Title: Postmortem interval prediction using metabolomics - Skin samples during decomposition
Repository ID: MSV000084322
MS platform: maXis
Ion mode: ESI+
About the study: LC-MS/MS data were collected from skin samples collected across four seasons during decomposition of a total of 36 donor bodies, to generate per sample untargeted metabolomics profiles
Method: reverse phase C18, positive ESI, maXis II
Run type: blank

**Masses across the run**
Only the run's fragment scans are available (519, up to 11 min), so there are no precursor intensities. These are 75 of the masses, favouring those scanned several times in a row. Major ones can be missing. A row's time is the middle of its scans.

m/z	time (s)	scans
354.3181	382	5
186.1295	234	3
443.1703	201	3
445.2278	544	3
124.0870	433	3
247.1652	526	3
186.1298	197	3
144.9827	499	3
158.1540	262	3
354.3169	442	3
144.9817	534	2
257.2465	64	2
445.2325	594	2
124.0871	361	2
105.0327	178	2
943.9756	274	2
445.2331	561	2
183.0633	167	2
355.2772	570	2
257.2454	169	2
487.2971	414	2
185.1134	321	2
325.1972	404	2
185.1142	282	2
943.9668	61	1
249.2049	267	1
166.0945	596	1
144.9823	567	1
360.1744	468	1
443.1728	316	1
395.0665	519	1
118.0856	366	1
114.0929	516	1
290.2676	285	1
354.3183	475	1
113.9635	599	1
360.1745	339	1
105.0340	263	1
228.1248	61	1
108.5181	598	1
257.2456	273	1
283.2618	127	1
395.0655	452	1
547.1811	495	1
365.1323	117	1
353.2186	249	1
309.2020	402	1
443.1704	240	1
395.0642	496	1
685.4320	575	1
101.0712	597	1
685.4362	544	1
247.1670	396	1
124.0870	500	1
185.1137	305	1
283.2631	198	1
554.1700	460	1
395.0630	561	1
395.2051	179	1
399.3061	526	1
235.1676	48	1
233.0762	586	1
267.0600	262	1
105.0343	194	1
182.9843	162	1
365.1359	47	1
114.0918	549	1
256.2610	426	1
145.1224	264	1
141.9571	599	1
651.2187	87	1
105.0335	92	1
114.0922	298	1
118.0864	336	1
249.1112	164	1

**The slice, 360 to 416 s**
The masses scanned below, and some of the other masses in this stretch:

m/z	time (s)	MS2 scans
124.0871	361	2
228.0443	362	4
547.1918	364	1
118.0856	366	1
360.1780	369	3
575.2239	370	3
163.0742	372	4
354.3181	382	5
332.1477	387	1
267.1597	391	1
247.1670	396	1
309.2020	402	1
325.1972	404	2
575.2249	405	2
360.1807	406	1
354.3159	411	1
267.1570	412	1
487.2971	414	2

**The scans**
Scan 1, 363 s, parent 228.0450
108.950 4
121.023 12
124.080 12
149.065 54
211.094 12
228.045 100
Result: Tentative formulas, best first: C6H15NO4PS+, score 0.13.

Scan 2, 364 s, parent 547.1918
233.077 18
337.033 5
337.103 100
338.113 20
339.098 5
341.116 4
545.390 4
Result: Tentative formulas, best first: C27H35N2O6S2+, score 0.12.

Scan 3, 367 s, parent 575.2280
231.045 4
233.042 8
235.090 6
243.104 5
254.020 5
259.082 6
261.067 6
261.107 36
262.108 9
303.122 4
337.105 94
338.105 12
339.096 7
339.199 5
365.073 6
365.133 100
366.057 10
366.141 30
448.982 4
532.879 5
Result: Ion C31H36NaO9+, likely [M+Na]+ of C31H36O9; structure open.
Peak assignments:
233.042 C10H10NaO5+
243.104 C15H15O3+
339.096 C21H16NaO3+
365.133 C20H22NaO5+

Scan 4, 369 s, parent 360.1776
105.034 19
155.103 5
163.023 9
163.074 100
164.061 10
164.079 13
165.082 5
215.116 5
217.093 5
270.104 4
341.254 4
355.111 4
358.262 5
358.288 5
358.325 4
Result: Composition C20H26NO5+; not identified further. This scan alone may not settle the call. Some main peaks are unassigned, so the spectrum may be mixed.

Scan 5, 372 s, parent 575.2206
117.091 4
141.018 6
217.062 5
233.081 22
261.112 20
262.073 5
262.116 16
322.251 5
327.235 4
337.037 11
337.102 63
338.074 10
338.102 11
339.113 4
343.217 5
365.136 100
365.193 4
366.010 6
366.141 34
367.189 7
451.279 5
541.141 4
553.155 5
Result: Ion C31H36NaO9+, likely [M+Na]+ of C31H36O9; structure open. This scan alone may not settle the call.
Peak assignments:
117.091 C6H13O2+
217.062 C14H10NaO+
327.235 C22H31O2+
337.102 C18H18NaO5+

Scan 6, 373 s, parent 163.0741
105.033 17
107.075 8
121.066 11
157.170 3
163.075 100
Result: Tentative composition C10H11O2+.
Candidates for C10H10O2 [M+H]+, with the chance of each:
Benzoylacetone, CC(=O)CC(=O)c1ccccc1 25%
Allyl benzoate, C=CCOC(=O)c1ccccc1 7%
none of these 68%
Peak assignments:
105.033 C7H5O+ (loss of C3H6O)
121.066 C8H9O+ (loss of C2H2O)
163.075 C10H11O2+ precursor

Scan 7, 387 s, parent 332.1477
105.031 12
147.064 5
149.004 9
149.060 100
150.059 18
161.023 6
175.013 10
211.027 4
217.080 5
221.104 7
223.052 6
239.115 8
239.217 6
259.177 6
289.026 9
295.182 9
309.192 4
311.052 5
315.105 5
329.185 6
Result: Ion C18H22NO5+, likely [M+NH4]+ of C18H18O5; structure open. This scan alone may not settle the call.
Candidates for C18H18O5 [M+NH4]+, with the chance of each:
Diethylene glycol dibenzoate, O=C(OCCOCCOC(=O)c1ccccc1)c1ccccc1 32%
none of these 68%
Peak assignments:
147.064 C6H11O4+
149.060 C9H9O2+
161.023 C9H5O3+

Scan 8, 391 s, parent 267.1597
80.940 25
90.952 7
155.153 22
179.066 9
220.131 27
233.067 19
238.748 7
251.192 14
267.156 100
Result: Composition C15H23O4+; not identified further. This scan alone may not settle the call.

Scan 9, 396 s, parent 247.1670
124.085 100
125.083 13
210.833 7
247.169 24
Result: Tentative composition C16H23O2+. This scan alone may not settle the call. Some main peaks are unassigned, so the spectrum may be mixed.

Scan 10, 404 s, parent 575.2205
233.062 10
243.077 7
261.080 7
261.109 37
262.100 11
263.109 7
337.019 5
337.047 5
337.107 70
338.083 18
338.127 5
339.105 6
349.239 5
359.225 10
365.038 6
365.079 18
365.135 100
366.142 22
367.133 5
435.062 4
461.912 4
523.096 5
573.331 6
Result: Ion C31H36NaO9+, likely [M+Na]+ of C31H36O9; structure open.
Peak assignments:
243.077 C16H12NaO+
261.109 C13H18NaO4+
359.225 C22H31O4+

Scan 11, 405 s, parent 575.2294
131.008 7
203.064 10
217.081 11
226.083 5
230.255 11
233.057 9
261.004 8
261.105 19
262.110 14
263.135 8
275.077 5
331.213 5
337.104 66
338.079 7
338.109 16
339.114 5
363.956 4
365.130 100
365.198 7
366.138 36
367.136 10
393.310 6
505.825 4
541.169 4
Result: Tentative composition C31H36NaO9+. This scan alone may not settle the call. Some main peaks are unassigned, so the spectrum may be mixed.

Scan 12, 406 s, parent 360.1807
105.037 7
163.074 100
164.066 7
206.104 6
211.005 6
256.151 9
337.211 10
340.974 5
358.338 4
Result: [M+NH4]+ of C20H22O5; a weak lead is Di(propylene glycol) dibenzoate, CC(COCC(C)OC(=O)c1ccccc1)OC(=O)c1ccccc1 or something close to it. This scan alone may not settle the call.
Candidates for C20H22O5 [M+NH4]+, with the chance of each:
Di(propylene glycol) dibenzoate, CC(COCC(C)OC(=O)c1ccccc1)OC(=O)c1ccccc1 26%
2-(2-benzoyloxypropoxy)propyl benzoate, CC(COC(=O)c1ccccc1)OCC(C)OC(=O)c1ccccc1 9%
2-(1-benzoyloxypropan-2-yloxy)propyl benzoate, CC(COC(=O)c1ccccc1)OC(C)COC(=O)c1ccccc1 8%
3-(3-benzoyloxypropoxy)propyl benzoate, O=C(OCCCOCCCOC(=O)c1ccccc1)c1ccccc1 6%
none of these 51%
Peak assignments:
163.074 C10H11O2+
206.104 C8H16NO5+

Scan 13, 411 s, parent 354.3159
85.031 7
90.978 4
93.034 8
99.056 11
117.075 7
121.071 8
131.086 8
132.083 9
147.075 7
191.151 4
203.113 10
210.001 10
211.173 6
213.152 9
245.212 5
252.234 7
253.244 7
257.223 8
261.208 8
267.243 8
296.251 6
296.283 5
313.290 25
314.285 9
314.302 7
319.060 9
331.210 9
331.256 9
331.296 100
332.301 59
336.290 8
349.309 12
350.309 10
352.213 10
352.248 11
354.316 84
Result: Fragments with one fitting formula: 147.075 C5H11N2O3+, 99.056 C4H7N2O+.

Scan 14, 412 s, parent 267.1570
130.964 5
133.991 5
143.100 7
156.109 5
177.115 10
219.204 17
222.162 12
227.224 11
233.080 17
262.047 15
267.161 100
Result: Tentative composition C15H23O4+. This scan alone may not settle the call.

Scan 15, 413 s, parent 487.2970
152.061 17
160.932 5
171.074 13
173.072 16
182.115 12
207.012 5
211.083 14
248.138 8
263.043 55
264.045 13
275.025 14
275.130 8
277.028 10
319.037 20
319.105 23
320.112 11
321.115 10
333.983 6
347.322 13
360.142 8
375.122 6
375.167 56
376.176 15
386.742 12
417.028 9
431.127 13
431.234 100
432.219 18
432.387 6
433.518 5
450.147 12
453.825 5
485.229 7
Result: Tentative composition C29H44O4P+. This scan alone may not settle the call. Some main peaks are unassigned, so the spectrum may be mixed.

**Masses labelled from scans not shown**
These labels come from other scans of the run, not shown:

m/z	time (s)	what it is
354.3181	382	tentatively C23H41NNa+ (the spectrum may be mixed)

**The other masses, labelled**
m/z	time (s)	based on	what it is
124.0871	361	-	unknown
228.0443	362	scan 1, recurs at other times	unknown (perhaps background, or a peak's tail)
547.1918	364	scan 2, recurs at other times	unknown (perhaps background, or a peak's tail)
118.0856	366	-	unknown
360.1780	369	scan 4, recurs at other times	probably C20H26NO5+ (the spectrum may be mixed) (perhaps background, or a peak's tail)
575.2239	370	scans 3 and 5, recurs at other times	probably C31H36O9 [M+Na]+ (perhaps background, or a peak's tail)
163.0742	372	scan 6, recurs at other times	tentatively C10H11O2+ (perhaps background, or a peak's tail)
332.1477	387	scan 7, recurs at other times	probably C18H18O5 [M+NH4]+ (perhaps background, or a peak's tail)
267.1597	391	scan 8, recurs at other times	probably C15H23O4+ (perhaps background, or a peak's tail)
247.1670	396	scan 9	tentatively C16H23O2+ (the spectrum may be mixed)
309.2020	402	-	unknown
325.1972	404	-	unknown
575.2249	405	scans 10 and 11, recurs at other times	probably C31H36O9 [M+Na]+ (perhaps background, or a peak's tail)
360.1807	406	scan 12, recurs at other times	tentatively Di(propylene glycol) dibenzoate or an isomer, C20H22O5 [M+NH4]+, usually a lab contaminant (perhaps background, or a peak's tail)
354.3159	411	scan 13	unknown
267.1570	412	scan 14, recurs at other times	tentatively C15H23O4+ (perhaps background, or a peak's tail)
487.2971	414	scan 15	tentatively C29H44O4P+ (the spectrum may be mixed)